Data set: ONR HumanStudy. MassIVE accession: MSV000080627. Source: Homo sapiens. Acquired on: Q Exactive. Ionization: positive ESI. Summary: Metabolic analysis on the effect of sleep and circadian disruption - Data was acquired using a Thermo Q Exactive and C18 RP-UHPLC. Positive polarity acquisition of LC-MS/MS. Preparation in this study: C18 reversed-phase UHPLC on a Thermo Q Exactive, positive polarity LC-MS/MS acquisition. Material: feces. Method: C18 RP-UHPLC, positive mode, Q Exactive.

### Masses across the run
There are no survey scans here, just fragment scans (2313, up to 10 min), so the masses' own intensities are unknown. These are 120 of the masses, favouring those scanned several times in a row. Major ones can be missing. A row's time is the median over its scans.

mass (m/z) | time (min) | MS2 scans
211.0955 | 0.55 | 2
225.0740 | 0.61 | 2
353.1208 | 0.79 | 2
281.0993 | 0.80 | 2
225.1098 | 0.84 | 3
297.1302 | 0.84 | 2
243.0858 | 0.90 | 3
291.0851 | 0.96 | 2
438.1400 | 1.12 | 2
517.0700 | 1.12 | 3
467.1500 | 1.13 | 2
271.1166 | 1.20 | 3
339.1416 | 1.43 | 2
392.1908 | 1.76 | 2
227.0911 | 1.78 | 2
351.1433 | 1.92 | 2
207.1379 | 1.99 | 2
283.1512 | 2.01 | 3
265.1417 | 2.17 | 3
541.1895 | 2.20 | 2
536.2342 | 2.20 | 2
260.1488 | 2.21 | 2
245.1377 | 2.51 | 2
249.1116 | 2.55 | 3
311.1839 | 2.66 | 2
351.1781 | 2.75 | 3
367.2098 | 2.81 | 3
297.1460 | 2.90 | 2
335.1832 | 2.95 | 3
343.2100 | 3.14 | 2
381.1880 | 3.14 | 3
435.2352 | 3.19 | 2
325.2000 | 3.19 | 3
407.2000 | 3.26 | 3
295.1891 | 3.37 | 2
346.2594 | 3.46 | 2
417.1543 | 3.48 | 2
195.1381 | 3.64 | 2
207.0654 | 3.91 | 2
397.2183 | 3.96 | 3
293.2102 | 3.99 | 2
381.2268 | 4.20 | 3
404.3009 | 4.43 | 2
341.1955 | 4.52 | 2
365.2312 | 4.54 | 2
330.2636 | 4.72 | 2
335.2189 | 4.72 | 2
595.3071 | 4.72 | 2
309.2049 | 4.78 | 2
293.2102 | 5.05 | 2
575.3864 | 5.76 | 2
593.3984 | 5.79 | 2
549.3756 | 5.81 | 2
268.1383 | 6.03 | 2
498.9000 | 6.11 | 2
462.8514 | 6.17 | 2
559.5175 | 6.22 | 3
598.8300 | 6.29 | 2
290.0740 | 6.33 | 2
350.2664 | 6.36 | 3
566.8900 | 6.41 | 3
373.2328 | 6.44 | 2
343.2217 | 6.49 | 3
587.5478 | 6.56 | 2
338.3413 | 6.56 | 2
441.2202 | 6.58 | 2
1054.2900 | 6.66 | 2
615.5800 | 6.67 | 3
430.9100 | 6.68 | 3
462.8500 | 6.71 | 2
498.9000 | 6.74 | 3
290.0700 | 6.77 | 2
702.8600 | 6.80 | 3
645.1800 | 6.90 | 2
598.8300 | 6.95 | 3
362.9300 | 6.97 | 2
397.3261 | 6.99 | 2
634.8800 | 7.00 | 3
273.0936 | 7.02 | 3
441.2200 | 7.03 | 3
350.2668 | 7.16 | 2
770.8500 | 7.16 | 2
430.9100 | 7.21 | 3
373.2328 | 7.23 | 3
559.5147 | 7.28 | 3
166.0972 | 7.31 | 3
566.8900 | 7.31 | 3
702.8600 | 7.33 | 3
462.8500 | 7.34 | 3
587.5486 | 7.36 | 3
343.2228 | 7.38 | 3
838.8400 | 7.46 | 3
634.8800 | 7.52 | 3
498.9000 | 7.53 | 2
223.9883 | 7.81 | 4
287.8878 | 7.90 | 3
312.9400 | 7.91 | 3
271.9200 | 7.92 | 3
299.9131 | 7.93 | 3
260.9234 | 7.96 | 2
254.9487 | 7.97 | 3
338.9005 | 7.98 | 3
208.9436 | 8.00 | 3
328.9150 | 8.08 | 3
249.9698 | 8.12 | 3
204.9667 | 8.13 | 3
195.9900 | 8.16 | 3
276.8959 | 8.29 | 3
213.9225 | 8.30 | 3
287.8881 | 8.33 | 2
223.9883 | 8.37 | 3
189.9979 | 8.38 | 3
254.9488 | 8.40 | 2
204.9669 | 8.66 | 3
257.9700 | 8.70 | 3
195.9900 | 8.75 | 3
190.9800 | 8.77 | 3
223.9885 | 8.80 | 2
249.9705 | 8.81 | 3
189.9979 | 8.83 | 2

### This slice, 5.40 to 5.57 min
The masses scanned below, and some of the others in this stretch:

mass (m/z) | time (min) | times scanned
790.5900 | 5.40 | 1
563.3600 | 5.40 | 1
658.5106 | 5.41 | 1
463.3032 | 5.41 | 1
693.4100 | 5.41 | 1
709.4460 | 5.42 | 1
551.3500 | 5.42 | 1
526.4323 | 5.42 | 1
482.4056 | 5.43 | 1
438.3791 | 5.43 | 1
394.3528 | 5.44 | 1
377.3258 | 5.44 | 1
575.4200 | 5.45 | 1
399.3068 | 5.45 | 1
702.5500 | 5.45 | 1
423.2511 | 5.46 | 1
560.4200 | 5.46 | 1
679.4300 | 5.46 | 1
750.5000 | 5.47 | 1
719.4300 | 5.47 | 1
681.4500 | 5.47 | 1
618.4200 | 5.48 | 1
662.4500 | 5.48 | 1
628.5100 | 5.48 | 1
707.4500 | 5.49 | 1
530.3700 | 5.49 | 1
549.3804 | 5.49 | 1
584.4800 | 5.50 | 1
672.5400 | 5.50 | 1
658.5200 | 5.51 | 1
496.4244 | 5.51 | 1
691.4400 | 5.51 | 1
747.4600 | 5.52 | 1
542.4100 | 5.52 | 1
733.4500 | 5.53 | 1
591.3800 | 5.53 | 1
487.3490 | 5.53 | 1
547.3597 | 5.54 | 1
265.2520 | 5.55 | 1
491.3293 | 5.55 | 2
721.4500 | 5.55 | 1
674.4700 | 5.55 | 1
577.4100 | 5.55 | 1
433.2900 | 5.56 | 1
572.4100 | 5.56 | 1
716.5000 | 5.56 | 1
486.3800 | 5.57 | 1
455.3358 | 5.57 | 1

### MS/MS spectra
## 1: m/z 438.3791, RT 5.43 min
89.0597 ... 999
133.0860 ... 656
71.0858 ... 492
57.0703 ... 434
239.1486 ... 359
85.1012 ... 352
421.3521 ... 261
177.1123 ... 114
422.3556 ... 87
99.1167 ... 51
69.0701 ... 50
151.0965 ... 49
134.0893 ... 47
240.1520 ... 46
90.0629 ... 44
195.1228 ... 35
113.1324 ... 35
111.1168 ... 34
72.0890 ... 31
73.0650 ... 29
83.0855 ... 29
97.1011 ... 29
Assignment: Likely formula C23H48O6 ([M+NH4]+, ion C23H52NO6+). Likely class: Organooxygen compounds.
Peak formulas, by exact mass:
- 57.0703 C4H9+
- 69.0701 C5H9+
- 71.0858 C5H11+
- 85.1012 C6H13+
- 99.1167 C7H15+
- 151.0965 C6H15O4+
- 239.1486 C10H23O6+ (loss of C13H29N)
- 421.3521 C23H49O6+ (loss of NH3)

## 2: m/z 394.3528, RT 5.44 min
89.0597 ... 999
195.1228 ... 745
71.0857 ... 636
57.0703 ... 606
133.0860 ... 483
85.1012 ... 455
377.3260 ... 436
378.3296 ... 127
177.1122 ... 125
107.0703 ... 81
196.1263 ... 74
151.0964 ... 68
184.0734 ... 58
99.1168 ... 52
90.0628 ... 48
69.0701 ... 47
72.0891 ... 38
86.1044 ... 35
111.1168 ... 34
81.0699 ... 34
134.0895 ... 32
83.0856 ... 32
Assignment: Likely formula C21H44O5 ([M+NH4]+, ion C21H48NO5+). Likely class: Organooxygen compounds.
Peak formulas, by exact mass:
- 57.0703 C4H9+
- 69.0701 C5H9+
- 71.0857 C5H11+
- 85.1012 C6H13+
- 99.1168 C7H15+
- 107.0703 C4H11O3+
- 151.0964 C6H15O4+
- 195.1228 C8H19O5+ (loss of C13H29N)
- 377.3260 C21H45O5+ (loss of NH3)

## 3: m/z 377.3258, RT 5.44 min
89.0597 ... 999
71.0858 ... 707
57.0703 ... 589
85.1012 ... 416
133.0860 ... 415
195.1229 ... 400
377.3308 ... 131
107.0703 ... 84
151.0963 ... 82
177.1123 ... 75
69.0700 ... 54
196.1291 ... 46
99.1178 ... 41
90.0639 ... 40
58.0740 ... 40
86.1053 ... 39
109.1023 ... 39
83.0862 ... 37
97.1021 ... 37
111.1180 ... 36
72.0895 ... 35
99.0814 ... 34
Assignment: Comes out with scan 2, and together they fit one molecule, C21H44O5, as [M+NH4]+ there and [M+H]+ here. [M+H]+ of C21H44O5; a weak lead is 2-[2-[2-(2-tridecoxyethoxy)ethoxy]ethoxy]ethanol, CCCCCCCCCCCCCOCCOCCOCCOCCO or something close to it. Likely class: Organooxygen compounds.
Peak formulas, by exact mass:
- 57.0703 C4H9+
- 69.0700 C5H9+
- 71.0858 C5H11+
- 85.1012 C6H13+
- 99.1178 C7H15+
- 107.0703 C4H11O3+
- 151.0963 C6H15O4+
- 195.1229 C8H19O5+ (loss of C13H26)

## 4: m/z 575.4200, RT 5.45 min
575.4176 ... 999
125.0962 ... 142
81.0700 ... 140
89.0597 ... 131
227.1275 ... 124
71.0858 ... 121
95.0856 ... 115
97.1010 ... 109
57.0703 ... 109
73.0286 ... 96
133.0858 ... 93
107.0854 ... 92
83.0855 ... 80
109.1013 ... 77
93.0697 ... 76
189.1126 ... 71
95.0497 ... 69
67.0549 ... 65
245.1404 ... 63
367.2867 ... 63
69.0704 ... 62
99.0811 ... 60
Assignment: Small ions: 109.1013 C8H13+, 107.0854 C8H11+, 99.0811 C6H11O+, 97.1010 C7H13+, 95.0856 C7H11+, 93.0697 C7H9+, 89.0597 C4H9O2+, 83.0855 C6H11+, 81.0700 C6H9+, 73.0286 C3H5O2+, 71.0858 C5H11+, 69.0704 C5H9+, 67.0549 C5H7+, 57.0703 C4H9+.

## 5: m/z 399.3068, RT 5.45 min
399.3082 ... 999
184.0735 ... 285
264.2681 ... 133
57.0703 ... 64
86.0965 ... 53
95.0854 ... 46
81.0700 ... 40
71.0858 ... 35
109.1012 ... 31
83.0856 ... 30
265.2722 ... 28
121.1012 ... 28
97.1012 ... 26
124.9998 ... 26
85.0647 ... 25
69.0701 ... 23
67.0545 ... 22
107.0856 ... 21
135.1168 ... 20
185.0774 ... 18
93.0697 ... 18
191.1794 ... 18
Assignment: Appears at about the same time as scan 3, and together they fit one molecule, C21H44O5, as [M+H]+ there and [M+Na]+ here. Going by this scan only: Small ions: 135.1168 C10H15+, 121.1012 C9H13+, 109.1012 C8H13+, 107.0856 C8H11+, 97.1012 C7H13+, 95.0854 C7H11+, 93.0697 C7H9+, 86.0965 C5H12N+, 83.0856 C6H11+, 81.0700 C6H9+, 71.0858 C5H11+, 69.0701 C5H9+, 67.0545 C5H7+, 57.0703 C4H9+.

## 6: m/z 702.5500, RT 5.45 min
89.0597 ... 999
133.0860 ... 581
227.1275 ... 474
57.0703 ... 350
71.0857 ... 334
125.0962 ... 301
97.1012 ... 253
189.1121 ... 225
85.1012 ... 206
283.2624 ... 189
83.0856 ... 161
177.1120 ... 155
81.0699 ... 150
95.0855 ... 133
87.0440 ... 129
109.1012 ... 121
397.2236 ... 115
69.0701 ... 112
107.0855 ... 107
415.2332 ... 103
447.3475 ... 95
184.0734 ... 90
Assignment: Ranked ion formulas (unconfirmed): C39H76NO9+ 0.58. If right, neutral C39H75NO9, [M+H]+. Under C39H76NO9+: peaks explained: 283.2624 C18H35O2+, 227.1275 C12H19O4+, 189.1121 C9H17O4+, 109.1012 C8H13+, 107.0855 C8H11+, 97.1012 C7H13+, 95.0855 C7H11+, 87.0440 C4H7O2+, 85.1012 C6H13+, 83.0856 C6H11+, 81.0699 C6H9+, 71.0857 C5H11+, 69.0701 C5H9+, 57.0703 C4H9+.

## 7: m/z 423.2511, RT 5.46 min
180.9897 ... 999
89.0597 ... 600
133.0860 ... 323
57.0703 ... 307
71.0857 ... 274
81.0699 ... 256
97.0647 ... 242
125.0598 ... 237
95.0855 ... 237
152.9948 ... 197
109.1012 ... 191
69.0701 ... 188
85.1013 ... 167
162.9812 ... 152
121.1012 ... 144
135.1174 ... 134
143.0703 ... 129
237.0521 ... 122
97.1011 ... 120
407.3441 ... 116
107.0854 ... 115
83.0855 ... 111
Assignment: Likely formula C20H39O7P ([M+H]+, ion C20H40O7P+). This scan alone may not settle the call.
Peak formulas, by exact mass:
- 57.0703 C4H9+
- 69.0701 C5H9+
- 71.0857 C5H11+
- 81.0699 C6H9+
- 83.0855 C6H11+
- 85.1013 C6H13+
- 89.0597 C4H9O2+
- 95.0855 C7H11+
- 97.0647 C6H9O+
- 97.1011 C7H13+
- 107.0854 C8H11+
- 109.1012 C8H13+
- 121.1012 C9H13+
- 125.0598 C7H9O2+
- 133.0860 C6H13O3+
- 135.1174 C10H15+
- 143.0703 C7H11O3+
- 152.9948 C3H6O5P+
- 180.9897 C4H6O6P+
- 237.0521 C8H14O6P+ (loss of C12H26O)
Ranked candidates for C20H39O7P [M+H]+:
- dibutyl 2-dibutoxyphosphorylbutanedioate, CCCCOC(=O)CC(C(=O)OCCCC)P(=O)(OCCCC)OCCCC, p=38%
- not listed, p=62%

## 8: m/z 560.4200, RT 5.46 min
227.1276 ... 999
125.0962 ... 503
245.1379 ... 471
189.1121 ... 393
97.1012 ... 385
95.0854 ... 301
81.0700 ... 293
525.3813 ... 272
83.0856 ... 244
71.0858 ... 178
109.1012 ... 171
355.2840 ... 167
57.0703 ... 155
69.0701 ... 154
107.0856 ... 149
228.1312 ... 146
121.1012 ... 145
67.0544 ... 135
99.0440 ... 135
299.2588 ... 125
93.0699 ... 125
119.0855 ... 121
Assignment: Likely formula C30H54O8 ([M+NH4]+, ion C30H58NO8+).
Peak formulas, by exact mass:
- 57.0703 C4H9+
- 67.0544 C5H7+
- 69.0701 C5H9+
- 71.0858 C5H11+
- 81.0700 C6H9+
- 83.0856 C6H11+
- 93.0699 C7H9+
- 95.0854 C7H11+
- 97.1012 C7H13+
- 99.0440 C5H7O2+
- 107.0856 C8H11+
- 109.1012 C8H13+
- 119.0855 C9H11+
- 121.1012 C9H13+
- 189.1121 C9H17O4+
- 227.1276 C12H19O4+
- 245.1379 C12H21O5+
- 299.2588 C18H35O3+
- 355.2840 C21H39O4+
- 525.3813 C30H53O7+ (loss of H2O + NH3)

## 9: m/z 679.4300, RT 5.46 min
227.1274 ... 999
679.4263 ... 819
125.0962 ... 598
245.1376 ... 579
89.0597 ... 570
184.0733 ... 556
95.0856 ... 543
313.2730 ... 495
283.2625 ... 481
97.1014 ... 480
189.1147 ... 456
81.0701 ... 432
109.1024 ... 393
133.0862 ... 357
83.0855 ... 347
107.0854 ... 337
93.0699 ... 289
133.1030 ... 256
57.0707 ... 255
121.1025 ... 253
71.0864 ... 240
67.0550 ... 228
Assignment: Small ions: 109.1024 C8H13+, 107.0854 C8H11+, 97.1014 C7H13+, 95.0856 C7H11+, 93.0699 C7H9+, 89.0597 C4H9O2+, 83.0855 C6H11+, 81.0701 C6H9+, 71.0864 C5H11+, 67.0550 C5H7+, 57.0707 C4H9+.

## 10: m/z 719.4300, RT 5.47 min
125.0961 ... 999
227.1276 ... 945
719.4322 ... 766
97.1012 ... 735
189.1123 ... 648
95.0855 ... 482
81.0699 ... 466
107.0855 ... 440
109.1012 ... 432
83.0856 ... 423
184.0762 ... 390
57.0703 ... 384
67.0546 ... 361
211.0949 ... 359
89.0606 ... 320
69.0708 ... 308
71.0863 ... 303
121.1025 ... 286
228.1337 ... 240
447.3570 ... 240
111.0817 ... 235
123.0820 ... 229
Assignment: Small ions: 111.0817 C7H11O+, 109.1012 C8H13+, 107.0855 C8H11+, 97.1012 C7H13+, 95.0855 C7H11+, 89.0606 C4H9O2+, 83.0856 C6H11+, 81.0699 C6H9+, 71.0863 C5H11+, 69.0708 C5H9+, 67.0546 C5H7+, 57.0703 C4H9+.

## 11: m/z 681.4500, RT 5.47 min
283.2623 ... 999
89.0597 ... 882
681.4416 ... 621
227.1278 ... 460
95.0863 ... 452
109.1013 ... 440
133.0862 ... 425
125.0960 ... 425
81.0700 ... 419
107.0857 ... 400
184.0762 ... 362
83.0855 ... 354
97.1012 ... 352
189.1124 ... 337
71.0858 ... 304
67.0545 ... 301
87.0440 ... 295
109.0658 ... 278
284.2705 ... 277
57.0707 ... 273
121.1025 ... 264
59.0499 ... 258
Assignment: Small ions: 121.1025 C9H13+, 109.1013 C8H13+, 109.0658 C7H9O+, 107.0857 C8H11+, 97.1012 C7H13+, 95.0863 C7H11+, 89.0597 C4H9O2+, 87.0440 C4H7O2+, 83.0855 C6H11+, 81.0700 C6H9+, 71.0858 C5H11+, 67.0545 C5H7+, 59.0499 C3H7O+, 57.0707 C4H9+.

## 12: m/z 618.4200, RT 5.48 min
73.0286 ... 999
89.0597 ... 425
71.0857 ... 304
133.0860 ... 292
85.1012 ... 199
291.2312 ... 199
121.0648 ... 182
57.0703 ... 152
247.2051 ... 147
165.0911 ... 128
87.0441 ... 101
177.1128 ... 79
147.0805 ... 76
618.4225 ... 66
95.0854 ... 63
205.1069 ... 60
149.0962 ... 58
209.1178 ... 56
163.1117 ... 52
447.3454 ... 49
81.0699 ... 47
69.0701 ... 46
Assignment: Level 3: related to the [M+NH4]+ ion of Nonoxynol-9, CCCCCCCCCc1ccc(OCCOCCOCCOCCOCCOCCOCCOCCOCCO)cc1, with -CH4 (-16.0313 Da). Formula C32H56O10, [M+NH4]+. The scaffold is a hypothesis.
Peak formulas, by exact mass:
- 57.0703 C4H9+
- 69.0701 C5H9+
- 71.0857 C5H11+
- 73.0286 C3H5O2+
- 85.1012 C6H13+
- 87.0441 C4H7O2+
- 89.0597 C4H9O2+
- 121.0648 C8H9O+
- 133.0860 C6H13O3+
- 147.0805 C10H11O+
- 149.0962 C10H13O+
- 163.1117 C11H15O+
- 165.0911 C10H13O2+
- 177.1128 C8H17O4+
- 205.1069 C9H17O5+
- 209.1178 C12H17O3+
- 247.2051 C17H27O+
- 291.2312 C19H31O2+
- 618.4225 C32H60NO10+ (precursor)

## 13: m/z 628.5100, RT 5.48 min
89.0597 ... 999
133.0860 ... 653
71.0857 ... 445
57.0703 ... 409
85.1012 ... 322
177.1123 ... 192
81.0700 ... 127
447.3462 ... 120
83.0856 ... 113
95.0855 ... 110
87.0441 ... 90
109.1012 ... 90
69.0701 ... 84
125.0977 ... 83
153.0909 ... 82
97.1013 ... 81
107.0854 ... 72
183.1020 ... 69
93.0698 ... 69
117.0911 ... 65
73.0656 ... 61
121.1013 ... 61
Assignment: Small ions: 121.1013 C9H13+, 109.1012 C8H13+, 107.0854 C8H11+, 97.1013 C7H13+, 95.0855 C7H11+, 93.0698 C7H9+, 89.0597 C4H9O2+, 87.0441 C4H7O2+, 85.1012 C6H13+, 83.0856 C6H11+, 81.0700 C6H9+, 73.0656 C4H9O+, 71.0857 C5H11+, 69.0701 C5H9+, 57.0703 C4H9+.

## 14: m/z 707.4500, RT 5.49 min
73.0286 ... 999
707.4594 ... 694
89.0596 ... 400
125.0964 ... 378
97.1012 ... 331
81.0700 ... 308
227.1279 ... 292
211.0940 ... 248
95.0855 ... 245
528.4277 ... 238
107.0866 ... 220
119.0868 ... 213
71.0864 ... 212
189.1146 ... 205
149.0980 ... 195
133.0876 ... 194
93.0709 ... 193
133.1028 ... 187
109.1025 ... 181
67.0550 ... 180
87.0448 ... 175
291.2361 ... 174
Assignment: Small ions: 119.0868 C9H11+, 109.1025 C8H13+, 107.0866 C8H11+, 97.1012 C7H13+, 95.0855 C7H11+, 93.0709 C7H9+, 89.0596 C4H9O2+, 87.0448 C4H7O2+, 81.0700 C6H9+, 73.0286 C3H5O2+, 71.0864 C5H11+, 67.0550 C5H7+.

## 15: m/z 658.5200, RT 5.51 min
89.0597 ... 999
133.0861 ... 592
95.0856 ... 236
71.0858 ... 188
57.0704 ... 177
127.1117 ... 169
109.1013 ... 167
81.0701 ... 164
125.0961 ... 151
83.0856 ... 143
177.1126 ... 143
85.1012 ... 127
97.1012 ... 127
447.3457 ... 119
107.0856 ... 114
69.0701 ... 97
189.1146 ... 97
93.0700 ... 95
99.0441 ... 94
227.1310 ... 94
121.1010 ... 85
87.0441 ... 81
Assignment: Best ion formula, uncertain: C37H72NO8+. The call may need more than this one scan.
Peak formulas, by exact mass:
- 57.0704 C4H9+
- 69.0701 C5H9+
- 71.0858 C5H11+
- 81.0701 C6H9+
- 83.0856 C6H11+
- 85.1012 C6H13+
- 87.0441 C4H7O2+
- 93.0700 C7H9+
- 95.0856 C7H11+
- 97.1012 C7H13+
- 99.0441 C5H7O2+
- 107.0856 C8H11+
- 109.1013 C8H13+
- 121.1010 C9H13+
- 127.1117 C8H15O+
Ranked candidates for C37H68O8 [M+NH4]+:
- CCCCC(CC)C(=O)OCC(COC(=O)C(CC)CCCC)(COC(=O)C(CC)CCCC)COC(=O)C(CC)CCCC, p=19%
- CCCC(CCC)C(=O)OCC(COC(=O)C(CCC)CCC)(COC(=O)C(CCC)CCC)COC(=O)C(CCC)CCC, p=6%
- not listed, p=75%

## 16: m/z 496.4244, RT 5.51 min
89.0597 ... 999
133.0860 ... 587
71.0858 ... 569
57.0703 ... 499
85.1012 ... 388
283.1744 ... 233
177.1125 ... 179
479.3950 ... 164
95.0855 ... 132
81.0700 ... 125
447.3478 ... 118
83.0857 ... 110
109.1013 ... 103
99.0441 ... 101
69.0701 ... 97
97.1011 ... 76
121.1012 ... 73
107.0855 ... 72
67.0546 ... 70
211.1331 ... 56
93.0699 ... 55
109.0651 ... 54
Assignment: [M+NH4]+ of C26H54O7; a weak lead is 3,6,9,12,15,18-Hexaoxadotriacontan-1-ol, CCCCCCCCCCCCCCOCCOCCOCCOCCOCCOCCO or something close to it. Likely class: Organooxygen compounds.
Peak formulas, by exact mass:
- 57.0703 C4H9+
- 67.0546 C5H7+
- 69.0701 C5H9+
- 71.0858 C5H11+
- 81.0700 C6H9+
- 83.0857 C6H11+
- 85.1012 C6H13+
- 93.0699 C7H9+
- 95.0855 C7H11+
- 97.1011 C7H13+
- 99.0441 C5H7O2+
- 107.0855 C8H11+
- 109.0651 C7H9O+
- 109.1013 C8H13+
- 121.1012 C9H13+
- 211.1331 C12H19O3+
- 283.1744 C12H27O7+
- 479.3950 C26H55O7+ (loss of NH3)

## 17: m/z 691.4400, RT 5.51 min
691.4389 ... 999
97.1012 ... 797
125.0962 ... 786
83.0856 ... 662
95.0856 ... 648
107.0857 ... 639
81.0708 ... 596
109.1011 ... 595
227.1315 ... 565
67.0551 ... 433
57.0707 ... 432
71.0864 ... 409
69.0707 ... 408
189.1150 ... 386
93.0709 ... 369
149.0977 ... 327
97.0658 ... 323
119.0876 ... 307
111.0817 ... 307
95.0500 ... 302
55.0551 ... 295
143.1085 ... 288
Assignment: Small ions: 111.0817 C7H11O+, 109.1011 C8H13+, 107.0857 C8H11+, 97.1012 C7H13+, 97.0658 C6H9O+, 95.0856 C7H11+, 95.0500 C6H7O+, 93.0709 C7H9+, 83.0856 C6H11+, 81.0708 C6H9+, 71.0864 C5H11+, 69.0707 C5H9+, 67.0551 C5H7+, 57.0707 C4H9+, 55.0551 C4H7+. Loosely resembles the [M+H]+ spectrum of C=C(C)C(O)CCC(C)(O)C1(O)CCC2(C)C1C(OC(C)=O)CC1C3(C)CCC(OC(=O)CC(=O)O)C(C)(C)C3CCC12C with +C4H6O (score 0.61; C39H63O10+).

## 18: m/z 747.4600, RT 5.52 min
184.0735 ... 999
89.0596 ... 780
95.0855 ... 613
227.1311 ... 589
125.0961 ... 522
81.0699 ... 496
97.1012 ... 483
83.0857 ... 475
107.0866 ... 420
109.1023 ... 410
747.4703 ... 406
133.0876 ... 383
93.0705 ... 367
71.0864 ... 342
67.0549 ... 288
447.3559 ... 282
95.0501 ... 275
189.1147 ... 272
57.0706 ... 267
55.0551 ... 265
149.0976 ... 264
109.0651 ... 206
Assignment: Small ions: 109.1023 C8H13+, 107.0866 C8H11+, 97.1012 C7H13+, 95.0855 C7H11+, 95.0501 C6H7O+, 93.0705 C7H9+, 89.0596 C4H9O2+, 83.0857 C6H11+, 81.0699 C6H9+, 71.0864 C5H11+, 67.0549 C5H7+, 57.0706 C4H9+, 55.0551 C4H7+.

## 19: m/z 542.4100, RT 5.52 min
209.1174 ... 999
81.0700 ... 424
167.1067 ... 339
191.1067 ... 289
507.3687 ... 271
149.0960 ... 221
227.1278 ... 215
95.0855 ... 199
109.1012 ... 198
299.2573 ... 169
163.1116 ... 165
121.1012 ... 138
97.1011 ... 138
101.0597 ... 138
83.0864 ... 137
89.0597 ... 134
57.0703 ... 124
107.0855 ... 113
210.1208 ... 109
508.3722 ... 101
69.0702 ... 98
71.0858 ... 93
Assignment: Small ions: 121.1012 C9H13+, 109.1012 C8H13+, 107.0855 C8H11+, 97.1011 C7H13+, 95.0855 C7H11+, 89.0597 C4H9O2+, 83.0864 C6H11+, 81.0700 C6H9+, 71.0858 C5H11+, 69.0702 C5H9+, 57.0703 C4H9+.

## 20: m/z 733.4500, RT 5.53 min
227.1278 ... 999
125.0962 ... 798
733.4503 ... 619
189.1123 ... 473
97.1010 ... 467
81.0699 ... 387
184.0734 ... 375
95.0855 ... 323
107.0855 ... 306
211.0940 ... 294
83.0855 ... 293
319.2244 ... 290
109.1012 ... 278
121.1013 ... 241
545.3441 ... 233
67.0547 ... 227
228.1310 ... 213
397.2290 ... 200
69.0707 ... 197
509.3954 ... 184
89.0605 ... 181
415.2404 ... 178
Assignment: Small ions: 121.1013 C9H13+, 109.1012 C8H13+, 107.0855 C8H11+, 97.1010 C7H13+, 95.0855 C7H11+, 89.0605 C4H9O2+, 83.0855 C6H11+, 81.0699 C6H9+, 69.0707 C5H9+, 67.0547 C5H7+.

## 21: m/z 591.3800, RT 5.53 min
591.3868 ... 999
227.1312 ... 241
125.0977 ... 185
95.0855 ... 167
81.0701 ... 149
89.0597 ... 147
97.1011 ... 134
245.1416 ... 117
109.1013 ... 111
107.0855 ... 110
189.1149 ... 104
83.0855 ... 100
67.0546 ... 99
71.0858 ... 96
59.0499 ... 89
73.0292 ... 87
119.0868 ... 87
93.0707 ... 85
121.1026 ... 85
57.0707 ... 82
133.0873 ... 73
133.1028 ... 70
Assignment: Small ions: 119.0868 C9H11+, 109.1013 C8H13+, 107.0855 C8H11+, 97.1011 C7H13+, 95.0855 C7H11+, 93.0707 C7H9+, 89.0597 C4H9O2+, 83.0855 C6H11+, 81.0701 C6H9+, 73.0292 C3H5O2+, 71.0858 C5H11+, 67.0546 C5H7+, 59.0499 C3H7O+, 57.0707 C4H9+.

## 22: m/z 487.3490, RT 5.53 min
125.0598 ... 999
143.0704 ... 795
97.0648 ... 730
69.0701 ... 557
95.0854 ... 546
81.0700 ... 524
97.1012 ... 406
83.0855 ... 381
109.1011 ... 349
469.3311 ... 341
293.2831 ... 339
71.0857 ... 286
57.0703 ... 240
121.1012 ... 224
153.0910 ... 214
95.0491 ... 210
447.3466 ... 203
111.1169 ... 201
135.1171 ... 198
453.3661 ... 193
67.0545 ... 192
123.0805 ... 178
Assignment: Small ions: 135.1171 C10H15+, 121.1012 C9H13+, 111.1169 C8H15+, 109.1011 C8H13+, 97.1012 C7H13+, 95.0854 C7H11+, 83.0855 C6H11+, 81.0700 C6H9+, 71.0857 C5H11+, 69.0701 C5H9+, 67.0545 C5H7+, 57.0703 C4H9+.

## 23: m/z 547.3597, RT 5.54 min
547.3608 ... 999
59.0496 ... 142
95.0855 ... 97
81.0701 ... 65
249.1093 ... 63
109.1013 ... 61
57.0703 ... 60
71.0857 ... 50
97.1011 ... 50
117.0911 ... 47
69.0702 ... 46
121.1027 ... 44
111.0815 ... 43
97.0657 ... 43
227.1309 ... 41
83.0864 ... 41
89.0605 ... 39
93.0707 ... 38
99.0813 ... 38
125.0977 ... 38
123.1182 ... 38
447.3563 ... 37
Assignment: Likely formula C30H52O7 ([M+Na]+, ion C30H52NaO7+).
Peak formulas, by exact mass:
- 57.0703 C4H9+
- 59.0496 C3H7O+
- 69.0702 C5H9+
- 71.0857 C5H11+
- 81.0701 C6H9+
- 83.0864 C6H11+
- 93.0707 C7H9+
- 95.0855 C7H11+
- 97.0657 C6H9O+
- 97.1011 C7H13+
- 99.0813 C6H11O+
- 109.1013 C8H13+
- 111.0815 C7H11O+
- 117.0911 C6H13O2+
- 249.1093 C12H18NaO4+
- 547.3608 C30H52NaO7+ (precursor)

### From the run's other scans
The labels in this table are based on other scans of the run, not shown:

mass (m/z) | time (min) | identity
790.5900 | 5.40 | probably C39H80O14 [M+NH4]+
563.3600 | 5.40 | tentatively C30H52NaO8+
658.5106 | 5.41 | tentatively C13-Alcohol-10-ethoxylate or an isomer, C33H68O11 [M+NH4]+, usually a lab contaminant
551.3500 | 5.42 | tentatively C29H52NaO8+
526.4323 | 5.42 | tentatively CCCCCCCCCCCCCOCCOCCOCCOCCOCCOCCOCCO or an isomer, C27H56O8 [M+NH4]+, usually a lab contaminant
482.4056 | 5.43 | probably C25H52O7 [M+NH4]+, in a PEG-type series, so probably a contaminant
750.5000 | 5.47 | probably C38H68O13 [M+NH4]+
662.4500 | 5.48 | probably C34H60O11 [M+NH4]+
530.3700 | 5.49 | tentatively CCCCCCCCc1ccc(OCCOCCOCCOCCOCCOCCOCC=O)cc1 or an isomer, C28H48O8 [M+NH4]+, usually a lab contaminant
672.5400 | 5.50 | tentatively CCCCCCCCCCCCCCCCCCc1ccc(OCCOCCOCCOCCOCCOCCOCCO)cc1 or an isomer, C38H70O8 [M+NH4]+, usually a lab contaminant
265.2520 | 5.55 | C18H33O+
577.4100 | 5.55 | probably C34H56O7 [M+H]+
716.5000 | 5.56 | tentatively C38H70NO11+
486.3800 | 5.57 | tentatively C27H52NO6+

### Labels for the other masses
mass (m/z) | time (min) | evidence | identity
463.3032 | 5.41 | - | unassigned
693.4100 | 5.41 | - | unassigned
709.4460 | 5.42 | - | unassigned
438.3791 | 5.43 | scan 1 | probably C23H48O6 [M+NH4]+, in a PEG-type series, so probably a contaminant
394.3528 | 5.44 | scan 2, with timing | probably [M+NH4]+ of the molecule that gives 377.3258 (C21H44O5), usually a lab contaminant
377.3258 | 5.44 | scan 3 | tentatively 2-[2-[2-(2-tridecoxyethoxy)ethoxy]ethoxy]ethanol or an isomer, C21H44O5 [M+H]+, usually a lab contaminant
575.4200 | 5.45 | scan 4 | unassigned
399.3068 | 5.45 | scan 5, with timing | probably [M+Na]+ of the molecule that gives 377.3258 (C21H44O5), usually a lab contaminant
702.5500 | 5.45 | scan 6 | unassigned
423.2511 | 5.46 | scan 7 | probably C20H39O7P [M+H]+
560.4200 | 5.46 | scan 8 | probably C30H54O8 [M+NH4]+
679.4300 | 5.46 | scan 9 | unassigned
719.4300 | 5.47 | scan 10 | unassigned
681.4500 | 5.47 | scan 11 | unassigned
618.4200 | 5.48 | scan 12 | probably C32H56O10 [M+NH4]+
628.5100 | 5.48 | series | likely a PEG-type polymer or detergent, in a series with steps of C2H4O
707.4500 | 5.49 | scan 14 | unassigned
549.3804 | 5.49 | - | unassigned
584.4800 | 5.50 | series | likely a PEG-type polymer or detergent, in a series with steps of C2H4O
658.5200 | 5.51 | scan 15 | tentatively C37H72NO8+
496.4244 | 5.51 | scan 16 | tentatively 3,6,9,12,15,18-Hexaoxadotriacontan-1-ol or an isomer, C26H54O7 [M+NH4]+, usually a lab contaminant
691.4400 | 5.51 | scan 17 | unassigned
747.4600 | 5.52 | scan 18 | unassigned
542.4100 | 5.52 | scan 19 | unassigned
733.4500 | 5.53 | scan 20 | unassigned
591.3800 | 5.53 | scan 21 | unassigned
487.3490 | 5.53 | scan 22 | unassigned
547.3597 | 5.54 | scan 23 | probably C30H52O7 [M+Na]+
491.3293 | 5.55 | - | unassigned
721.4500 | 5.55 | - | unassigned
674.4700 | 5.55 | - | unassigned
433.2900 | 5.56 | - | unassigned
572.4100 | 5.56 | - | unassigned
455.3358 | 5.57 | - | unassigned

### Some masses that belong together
- At 5.44 min, 3 masses probably come from one molecule, tentatively 2-[2-[2-(2-tridecoxyethoxy)ethoxy]ethoxy]ethanol or an isomer (C21H44O5), usually a lab contaminant: 377.3258 [M+H]+, 399.3068 [M+Na]+ and 394.3528 [M+NH4]+.